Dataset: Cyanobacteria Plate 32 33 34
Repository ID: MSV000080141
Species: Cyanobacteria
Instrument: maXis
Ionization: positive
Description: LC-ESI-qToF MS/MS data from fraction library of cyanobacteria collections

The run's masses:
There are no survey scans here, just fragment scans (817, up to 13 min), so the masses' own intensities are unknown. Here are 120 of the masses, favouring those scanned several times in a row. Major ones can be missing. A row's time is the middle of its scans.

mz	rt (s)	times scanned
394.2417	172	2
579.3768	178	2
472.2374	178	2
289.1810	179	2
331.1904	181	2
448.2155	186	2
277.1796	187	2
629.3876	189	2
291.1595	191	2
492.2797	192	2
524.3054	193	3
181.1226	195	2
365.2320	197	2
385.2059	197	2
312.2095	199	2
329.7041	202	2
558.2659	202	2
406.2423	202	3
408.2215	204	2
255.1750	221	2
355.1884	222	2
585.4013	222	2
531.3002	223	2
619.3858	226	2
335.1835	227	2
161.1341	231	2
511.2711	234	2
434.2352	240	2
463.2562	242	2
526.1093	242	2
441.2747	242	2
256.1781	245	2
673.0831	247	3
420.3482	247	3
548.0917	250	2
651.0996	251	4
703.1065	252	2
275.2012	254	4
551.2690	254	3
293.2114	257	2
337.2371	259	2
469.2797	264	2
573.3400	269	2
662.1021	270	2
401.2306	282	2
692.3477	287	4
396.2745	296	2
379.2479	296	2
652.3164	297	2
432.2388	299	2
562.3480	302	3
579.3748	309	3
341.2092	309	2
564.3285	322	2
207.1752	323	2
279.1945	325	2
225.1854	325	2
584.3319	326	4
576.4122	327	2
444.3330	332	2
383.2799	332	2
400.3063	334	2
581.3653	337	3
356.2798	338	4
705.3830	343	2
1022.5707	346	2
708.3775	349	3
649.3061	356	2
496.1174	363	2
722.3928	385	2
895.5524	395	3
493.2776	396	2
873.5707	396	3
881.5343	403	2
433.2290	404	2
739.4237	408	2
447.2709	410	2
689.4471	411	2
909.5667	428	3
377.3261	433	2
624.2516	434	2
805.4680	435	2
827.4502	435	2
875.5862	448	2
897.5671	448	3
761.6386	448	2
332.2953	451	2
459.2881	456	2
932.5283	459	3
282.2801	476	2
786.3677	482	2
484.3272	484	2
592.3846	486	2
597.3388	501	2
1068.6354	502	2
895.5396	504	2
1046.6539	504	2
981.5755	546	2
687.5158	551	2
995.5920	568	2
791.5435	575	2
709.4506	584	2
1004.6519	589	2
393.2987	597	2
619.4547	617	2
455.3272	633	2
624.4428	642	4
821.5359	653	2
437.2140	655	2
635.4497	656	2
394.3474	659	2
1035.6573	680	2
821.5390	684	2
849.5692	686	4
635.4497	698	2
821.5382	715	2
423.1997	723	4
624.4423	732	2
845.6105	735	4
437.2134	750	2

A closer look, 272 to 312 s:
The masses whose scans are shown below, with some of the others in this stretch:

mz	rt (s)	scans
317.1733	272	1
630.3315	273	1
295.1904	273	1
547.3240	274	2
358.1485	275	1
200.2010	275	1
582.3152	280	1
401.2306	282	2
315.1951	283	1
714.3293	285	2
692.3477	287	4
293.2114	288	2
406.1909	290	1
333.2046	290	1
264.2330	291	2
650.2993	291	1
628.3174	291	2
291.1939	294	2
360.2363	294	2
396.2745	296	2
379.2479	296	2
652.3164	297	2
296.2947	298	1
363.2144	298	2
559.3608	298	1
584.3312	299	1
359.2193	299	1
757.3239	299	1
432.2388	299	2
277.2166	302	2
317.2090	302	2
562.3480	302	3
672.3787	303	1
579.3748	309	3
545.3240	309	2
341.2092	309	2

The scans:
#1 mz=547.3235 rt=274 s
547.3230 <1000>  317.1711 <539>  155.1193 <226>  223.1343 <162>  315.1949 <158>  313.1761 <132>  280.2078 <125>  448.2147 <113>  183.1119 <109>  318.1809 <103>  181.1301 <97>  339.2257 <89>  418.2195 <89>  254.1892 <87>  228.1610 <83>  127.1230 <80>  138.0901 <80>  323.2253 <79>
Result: Ion C27H43N6O6+, likely [M+H]+ of C27H42N6O6; structure open. This scan alone may not settle the call. (p = 0.88).
Structure candidates for C27H42N6O6 [M+H]+, most likely first:
Westiellamide, CC(C)C1NC(=O)C2N=C(OC2C)C(C(C)C)NC(=O)C2N=C(OC2C)C(C(C)C)NC(=O)C2N=C1OC2C: 26%
something else: 74%
Peak formulas, by exact mass:
547.3230 precursor
418.2195 C23H32NO6+
323.2253 C22H29NO+•
318.1809 C17H24N3O3+
315.1949 C20H27O3+
254.1892 C18H24N+
228.1610 C15H20N2+•
223.1343 C16H17N+•
183.1119 C9H15N2O2+
181.1301 C5H17N4O3+
138.0901 C6H10N4+•
127.1230 C7H15N2+

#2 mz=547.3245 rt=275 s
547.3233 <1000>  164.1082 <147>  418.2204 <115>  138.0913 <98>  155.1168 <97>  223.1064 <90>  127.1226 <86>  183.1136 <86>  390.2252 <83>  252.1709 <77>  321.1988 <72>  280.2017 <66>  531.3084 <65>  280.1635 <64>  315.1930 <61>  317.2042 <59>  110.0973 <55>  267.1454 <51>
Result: Ion C27H43N6O6+, likely [M+H]+ of C27H42N6O6; structure open. This scan alone may not settle the call. (p = 0.89).
Structure candidates for C27H42N6O6 [M+H]+, most likely first:
Westiellamide, CC(C)C1NC(=O)C2N=C(OC2C)C(C(C)C)NC(=O)C2N=C(OC2C)C(C(C)C)NC(=O)C2N=C1OC2C: 26%
something else: 74%
Peak formulas, by exact mass:
547.3233 precursor
531.3084 C27H41N5O6+•
418.2204 C23H32NO6+
390.2252 C22H32NO5+
280.2017 C15H26N3O2+
267.1454 C12H19N4O3+
252.1709 C13H22N3O2+
183.1136 C9H15N2O2+
138.0913 C8H12NO+
127.1226 C7H15N2+
110.0973 C7H12N+

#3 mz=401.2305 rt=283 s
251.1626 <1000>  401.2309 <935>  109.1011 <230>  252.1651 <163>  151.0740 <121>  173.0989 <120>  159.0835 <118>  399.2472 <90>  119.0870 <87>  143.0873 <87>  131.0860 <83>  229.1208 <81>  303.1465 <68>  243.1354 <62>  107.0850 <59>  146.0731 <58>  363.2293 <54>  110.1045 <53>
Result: Best ion formula, uncertain: C22H34NaO5+. (p = 0.56).
Peak formulas, by exact mass:
401.2309 precursor
243.1354 C14H20NaO2+
131.0860 C10H11+
109.1011 C8H13+
107.0850 C8H11+

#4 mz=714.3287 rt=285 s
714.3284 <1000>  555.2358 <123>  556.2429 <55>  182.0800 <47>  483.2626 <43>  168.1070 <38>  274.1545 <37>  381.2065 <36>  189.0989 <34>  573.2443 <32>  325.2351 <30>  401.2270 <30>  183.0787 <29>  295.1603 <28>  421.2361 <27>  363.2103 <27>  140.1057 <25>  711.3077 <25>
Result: Ion C37H49N5NaO6S+, likely [M+Na]+ of C37H49N5O6S; structure open. This scan alone may not settle the call. (p = 0.72)

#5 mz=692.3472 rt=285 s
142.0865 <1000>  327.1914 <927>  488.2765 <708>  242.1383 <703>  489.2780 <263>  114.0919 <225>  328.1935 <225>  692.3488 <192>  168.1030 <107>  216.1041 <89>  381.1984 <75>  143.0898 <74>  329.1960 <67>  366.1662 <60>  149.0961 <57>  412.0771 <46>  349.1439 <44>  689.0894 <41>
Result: Elutes with scan 4, and the two masses fit one molecule, C37H49N5O6S, as [M+Na]+ there and [M+H]+ here. That would make the ion C37H50N5O6S+.
Peak formulas, by exact mass:
692.3488 precursor
366.1662 C17H24N3O6+
327.1914 C16H27N2O5+
149.0961 C10H13O+
142.0865 C7H12NO2+
114.0919 C6H12NO+

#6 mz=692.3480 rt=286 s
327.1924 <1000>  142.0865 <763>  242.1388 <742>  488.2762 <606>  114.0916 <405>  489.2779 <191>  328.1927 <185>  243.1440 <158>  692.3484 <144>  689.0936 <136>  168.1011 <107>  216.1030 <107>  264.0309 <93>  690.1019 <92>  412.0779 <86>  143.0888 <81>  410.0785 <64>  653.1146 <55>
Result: Appears at about the same time as scan 4, and together they fit one molecule, C37H49N5O6S, as [M+Na]+ there and [M+H]+ here. That would make the ion C37H50N5O6S+.
Peak formulas, by exact mass:
692.3484 precursor
410.0785 C20H16N3O5S+
216.1030 C13H14NO2+
168.1011 C9H14NO2+
142.0865 C7H12NO2+
114.0916 C6H12NO+

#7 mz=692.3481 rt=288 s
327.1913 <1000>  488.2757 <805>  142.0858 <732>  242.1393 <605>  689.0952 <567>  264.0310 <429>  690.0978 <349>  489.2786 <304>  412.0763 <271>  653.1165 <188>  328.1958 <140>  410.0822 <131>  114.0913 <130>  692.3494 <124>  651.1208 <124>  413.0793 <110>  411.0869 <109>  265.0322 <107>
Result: Appears at about the same time as scan 4, and the two masses fit one molecule, C37H49N5O6S, as [M+Na]+ there and [M+H]+ here. That would make the ion C37H50N5O6S+.
Peak formulas, by exact mass:
692.3494 precursor
411.0869 C22H19O6S+
410.0822 C20H16N3O5S+
327.1913 C16H27N2O5+
142.0858 C7H12NO2+
114.0913 C6H12NO+

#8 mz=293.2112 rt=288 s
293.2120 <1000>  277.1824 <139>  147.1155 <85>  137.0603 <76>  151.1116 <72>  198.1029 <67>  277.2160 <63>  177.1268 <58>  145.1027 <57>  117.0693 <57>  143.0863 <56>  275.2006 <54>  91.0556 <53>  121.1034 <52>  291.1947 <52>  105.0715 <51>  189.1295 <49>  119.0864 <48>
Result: Ion formula C18H29O3+; adduct and structure open. This scan alone may not settle the call.

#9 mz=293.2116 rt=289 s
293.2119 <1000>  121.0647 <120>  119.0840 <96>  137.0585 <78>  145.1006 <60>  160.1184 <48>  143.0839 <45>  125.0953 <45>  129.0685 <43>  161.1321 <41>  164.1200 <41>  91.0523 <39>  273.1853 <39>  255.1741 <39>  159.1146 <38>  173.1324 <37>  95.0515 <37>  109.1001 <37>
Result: Ion formula C18H29O3+; adduct and structure open.

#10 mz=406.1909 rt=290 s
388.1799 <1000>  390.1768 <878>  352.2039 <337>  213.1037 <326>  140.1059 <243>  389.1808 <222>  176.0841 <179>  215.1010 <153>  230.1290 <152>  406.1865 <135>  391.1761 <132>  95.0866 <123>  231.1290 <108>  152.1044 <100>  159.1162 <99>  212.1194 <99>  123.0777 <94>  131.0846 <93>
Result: Precursor loses H2O to 388.1799. Fragments with one fitting formula: 159.1162 C12H15+. Formula candidates: C26H29ClNO+, score 0.08.

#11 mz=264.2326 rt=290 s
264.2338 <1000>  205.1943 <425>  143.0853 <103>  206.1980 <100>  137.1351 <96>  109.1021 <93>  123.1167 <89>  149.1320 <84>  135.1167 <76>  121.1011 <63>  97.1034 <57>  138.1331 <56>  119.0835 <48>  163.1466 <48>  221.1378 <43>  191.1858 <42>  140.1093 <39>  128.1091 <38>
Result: Best ion formula, uncertain: C17H30NO+. (p = 0.77).
Peak formulas, by exact mass:
264.2338 precursor
205.1943 C15H25+ (C2H5NO lost)
149.1320 C11H17+
143.0853 C11H11+
135.1167 C10H15+
123.1167 C9H15+
121.1011 C9H13+
109.1021 C8H13+

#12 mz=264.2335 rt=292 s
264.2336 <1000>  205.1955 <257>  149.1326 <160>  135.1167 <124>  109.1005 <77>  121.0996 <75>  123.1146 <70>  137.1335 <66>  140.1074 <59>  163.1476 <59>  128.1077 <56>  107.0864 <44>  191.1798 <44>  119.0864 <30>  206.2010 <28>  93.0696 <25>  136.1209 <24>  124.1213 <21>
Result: Ion C17H30NO+, likely [M+H]+ of C17H29NO; structure open. (p = 0.89).
Structure candidates for C17H29NO [M+H]+, most likely first:
N-[(2E,6E)-3,7,11-trimethyldodeca-2,6,10-trienyl]acetamide, CC(=O)NCC=C(C)CCC=C(C)CCC=C(C)C: 41%
something else: 59%
Peak formulas, by exact mass:
264.2336 precursor
205.1955 C15H25+ (C2H5NO lost)
191.1798 C14H23+ (C3H7NO lost)
163.1476 C12H19+
149.1326 C11H17+
140.1074 C8H14NO+
137.1335 C10H17+
135.1167 C10H15+
128.1077 C7H14NO+
119.0864 C9H11+
109.1005 C8H13+
107.0864 C8H11+
93.0696 C7H9+

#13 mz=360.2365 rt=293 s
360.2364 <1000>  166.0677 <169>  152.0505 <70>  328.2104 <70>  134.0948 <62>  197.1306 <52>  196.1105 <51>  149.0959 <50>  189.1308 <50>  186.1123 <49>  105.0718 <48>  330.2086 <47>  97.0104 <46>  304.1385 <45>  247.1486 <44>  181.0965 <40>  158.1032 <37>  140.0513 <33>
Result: Best ion formula, uncertain: C22H34NOS+. This scan alone may not settle the call.

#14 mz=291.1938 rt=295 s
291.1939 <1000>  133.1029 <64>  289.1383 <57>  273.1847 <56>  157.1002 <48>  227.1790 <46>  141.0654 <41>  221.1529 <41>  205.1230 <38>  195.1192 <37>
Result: Best ion formula, uncertain: C18H27O3+. This scan alone may not settle the call. (p = 0.75).
Peak formulas, by exact mass:
291.1939 precursor
273.1847 C18H25O2+ (H2O lost)
227.1790 C17H23+ (CH2O2 + H2O lost)
221.1529 C14H21O2+ (C4H6O lost)
205.1230 C13H17O2+ (C5H10O lost)
157.1002 C12H13+

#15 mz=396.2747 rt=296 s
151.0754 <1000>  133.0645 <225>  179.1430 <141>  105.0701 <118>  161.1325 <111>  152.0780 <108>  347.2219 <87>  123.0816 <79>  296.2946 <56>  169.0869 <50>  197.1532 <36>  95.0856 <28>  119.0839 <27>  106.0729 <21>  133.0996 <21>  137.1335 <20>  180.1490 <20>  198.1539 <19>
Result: Ion C22H38NO5+, likely [M+NH4]+ of C22H34O5; structure open. (p = 0.88).
Peak formulas, by exact mass:
347.2219 C21H31O4+
296.2946 C19H38NO+ (C3O4 lost)
179.1430 C12H19O+
169.0869 C9H13O3+
161.1325 C12H17+
151.0754 C9H11O2+
133.0645 C9H9O+
105.0701 C8H9+

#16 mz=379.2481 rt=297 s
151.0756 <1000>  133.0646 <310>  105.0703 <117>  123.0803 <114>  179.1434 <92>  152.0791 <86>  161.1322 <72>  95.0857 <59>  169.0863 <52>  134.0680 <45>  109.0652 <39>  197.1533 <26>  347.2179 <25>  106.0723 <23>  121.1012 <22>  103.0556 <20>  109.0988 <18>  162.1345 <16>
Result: Comes out with scan 15, and together they fit one molecule, C22H34O5, as [M+NH4]+ there and [M+H]+ here. So this ion is probably C22H35O5+.
Peak formulas, by exact mass:
179.1434 C12H19O+
169.0863 C9H13O3+
161.1322 C12H17+
151.0756 C9H11O2+
133.0646 C9H9O+
123.0803 C8H11O+
105.0703 C8H9+
95.0857 C7H11+

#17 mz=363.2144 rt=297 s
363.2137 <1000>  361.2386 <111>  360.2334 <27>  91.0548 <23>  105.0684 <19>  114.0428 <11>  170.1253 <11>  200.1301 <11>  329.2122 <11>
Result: Ion formula C19H32NaO5+; adduct and structure open. This ion alone may not settle the call.

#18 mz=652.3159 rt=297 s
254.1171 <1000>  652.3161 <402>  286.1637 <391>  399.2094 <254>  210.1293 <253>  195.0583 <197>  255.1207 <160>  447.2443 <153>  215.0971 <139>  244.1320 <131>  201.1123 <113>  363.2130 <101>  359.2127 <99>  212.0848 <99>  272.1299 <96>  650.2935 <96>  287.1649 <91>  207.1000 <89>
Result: No confident match or formula.

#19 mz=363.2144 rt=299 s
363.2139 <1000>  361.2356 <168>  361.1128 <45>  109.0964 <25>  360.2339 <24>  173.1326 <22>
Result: Ion formula C19H32NaO5+; adduct and structure open. This ion alone may not settle the call.

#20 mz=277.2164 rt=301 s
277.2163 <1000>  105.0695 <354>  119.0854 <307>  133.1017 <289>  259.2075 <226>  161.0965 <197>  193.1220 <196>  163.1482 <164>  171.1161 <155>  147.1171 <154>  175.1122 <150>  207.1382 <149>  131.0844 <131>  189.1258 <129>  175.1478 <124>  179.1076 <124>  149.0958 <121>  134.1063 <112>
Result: Ion formula C18H29O2+; adduct and structure open. (p = 1.00).
Peak formulas, by exact mass:
277.2163 precursor
207.1382 C13H19O2+ (C5H10 lost)
193.1220 C12H17O2+ (C6H12 lost)
179.1076 C11H15O2+ (C7H14 lost)
175.1478 C13H19+
175.1122 C12H15O+
163.1482 C12H19+
161.0965 C11H13O+
149.0958 C10H13O+
147.1171 C11H15+
133.1017 C10H13+
131.0844 C10H11+
119.0854 C9H11+
105.0695 C8H9+

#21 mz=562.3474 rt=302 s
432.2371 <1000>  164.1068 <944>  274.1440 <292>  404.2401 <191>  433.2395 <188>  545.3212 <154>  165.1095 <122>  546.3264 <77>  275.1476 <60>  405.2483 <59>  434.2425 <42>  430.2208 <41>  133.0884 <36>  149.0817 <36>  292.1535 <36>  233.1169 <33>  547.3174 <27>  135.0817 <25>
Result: Best ion formula, uncertain: C30H48N3O7+. This ion alone may not settle the call. (p = 0.69).
Peak formulas, by exact mass:
545.3212 C30H45N2O7+ (NH3 lost)
432.2371 C24H34NO6+
430.2208 C24H32NO6+
274.1440 C16H20NO3+
164.1068 C10H14NO+

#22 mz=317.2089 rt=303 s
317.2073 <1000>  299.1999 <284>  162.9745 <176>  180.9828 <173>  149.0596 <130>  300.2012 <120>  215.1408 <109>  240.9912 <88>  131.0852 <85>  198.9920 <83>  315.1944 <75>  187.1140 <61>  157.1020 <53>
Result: Best ion formula, uncertain: C18H30NaO3+. This scan alone may not settle the call.

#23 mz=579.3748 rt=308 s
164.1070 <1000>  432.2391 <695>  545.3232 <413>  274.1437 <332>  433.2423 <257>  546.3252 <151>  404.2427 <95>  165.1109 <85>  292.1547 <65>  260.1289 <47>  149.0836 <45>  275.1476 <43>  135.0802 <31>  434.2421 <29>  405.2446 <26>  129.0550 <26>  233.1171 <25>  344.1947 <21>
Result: Best ion formula, uncertain: C30H51N4O7+. (p = 0.51).
Peak formulas, by exact mass:
432.2391 C24H34NO6+
404.2427 C23H34NO5+
292.1547 C16H22NO4+
274.1437 C16H20NO3+
260.1289 C15H18NO3+
164.1070 C10H14NO+

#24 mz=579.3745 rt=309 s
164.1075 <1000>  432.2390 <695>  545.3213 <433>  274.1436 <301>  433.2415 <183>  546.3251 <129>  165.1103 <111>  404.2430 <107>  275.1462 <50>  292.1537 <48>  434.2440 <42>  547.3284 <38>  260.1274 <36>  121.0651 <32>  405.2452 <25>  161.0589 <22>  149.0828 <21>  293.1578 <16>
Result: Best ion formula, uncertain: C30H51N4O7+. (p = 0.51).
Peak formulas, by exact mass:
432.2390 C24H34NO6+
404.2430 C23H34NO5+
292.1537 C16H22NO4+
274.1436 C16H20NO3+
164.1075 C10H14NO+

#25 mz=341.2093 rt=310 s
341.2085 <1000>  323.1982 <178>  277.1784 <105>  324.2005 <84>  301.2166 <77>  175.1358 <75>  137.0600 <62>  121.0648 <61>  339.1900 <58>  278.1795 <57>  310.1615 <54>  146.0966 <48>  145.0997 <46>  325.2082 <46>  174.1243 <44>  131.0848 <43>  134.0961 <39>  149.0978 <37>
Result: Best ion formula, uncertain: C20H30NaO3+.

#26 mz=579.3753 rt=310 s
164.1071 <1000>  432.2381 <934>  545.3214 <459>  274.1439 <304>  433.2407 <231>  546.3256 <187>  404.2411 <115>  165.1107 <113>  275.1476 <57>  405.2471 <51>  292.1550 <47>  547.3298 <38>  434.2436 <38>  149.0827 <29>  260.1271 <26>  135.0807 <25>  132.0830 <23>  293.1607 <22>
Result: Best ion formula, uncertain: C30H51N4O7+. (p = 0.51).
Peak formulas, by exact mass:
432.2381 C24H34NO6+
292.1550 C16H22NO4+
274.1439 C16H20NO3+
164.1071 C10H14NO+

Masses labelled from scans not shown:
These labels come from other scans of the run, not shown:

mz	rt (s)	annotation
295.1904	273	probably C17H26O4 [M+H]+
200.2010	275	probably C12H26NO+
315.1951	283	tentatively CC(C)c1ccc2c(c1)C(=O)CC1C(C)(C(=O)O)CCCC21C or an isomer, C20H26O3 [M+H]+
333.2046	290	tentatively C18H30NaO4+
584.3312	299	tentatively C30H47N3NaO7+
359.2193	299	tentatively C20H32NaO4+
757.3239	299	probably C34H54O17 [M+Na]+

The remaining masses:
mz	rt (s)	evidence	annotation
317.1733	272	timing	probably [M+Na]+ of the molecule that gives 295.1904 (C17H26O4)
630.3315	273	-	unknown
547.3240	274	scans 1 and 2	probably C27H42N6O6 [M+H]+
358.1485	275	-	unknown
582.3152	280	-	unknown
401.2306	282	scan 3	tentatively C22H34NaO5+
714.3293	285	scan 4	probably C37H49N5O6S [M+Na]+
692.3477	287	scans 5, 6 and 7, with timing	probably [M+H]+ of the molecule that gives 714.3293 (C37H49N5O6S)
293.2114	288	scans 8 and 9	probably C18H29O3+
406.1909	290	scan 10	unknown
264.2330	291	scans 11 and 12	probably C17H29NO [M+H]+
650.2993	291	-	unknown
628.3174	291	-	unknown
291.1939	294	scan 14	tentatively C18H27O3+
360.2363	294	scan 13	tentatively C22H34NOS+
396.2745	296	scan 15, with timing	probably [M+NH4]+ of the molecule that gives 379.2479 (C22H34O5)
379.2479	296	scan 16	probably C22H34O5 [M+H]+
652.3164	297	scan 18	unknown
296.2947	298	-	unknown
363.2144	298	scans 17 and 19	probably C19H32NaO5+
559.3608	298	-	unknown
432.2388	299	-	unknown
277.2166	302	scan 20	C18H29O2+
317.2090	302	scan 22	tentatively C18H30NaO3+
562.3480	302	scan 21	tentatively C30H48N3O7+
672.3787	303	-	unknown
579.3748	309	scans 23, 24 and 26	tentatively C30H51N4O7+
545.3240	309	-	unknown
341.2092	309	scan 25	tentatively C20H30NaO3+

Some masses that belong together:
- At 273 s, 2 masses probably come from one molecule, C17H26O4: 295.1904 [M+H]+ and 317.1733 [M+Na]+.
- At 285 s, 2 masses probably come from one molecule, C37H49N5O6S: 714.3293 [M+Na]+ and 692.3477 [M+H]+.
- At 296 s, 2 masses probably come from one molecule, C22H34O5: 379.2479 [M+H]+ and 396.2745 [M+NH4]+.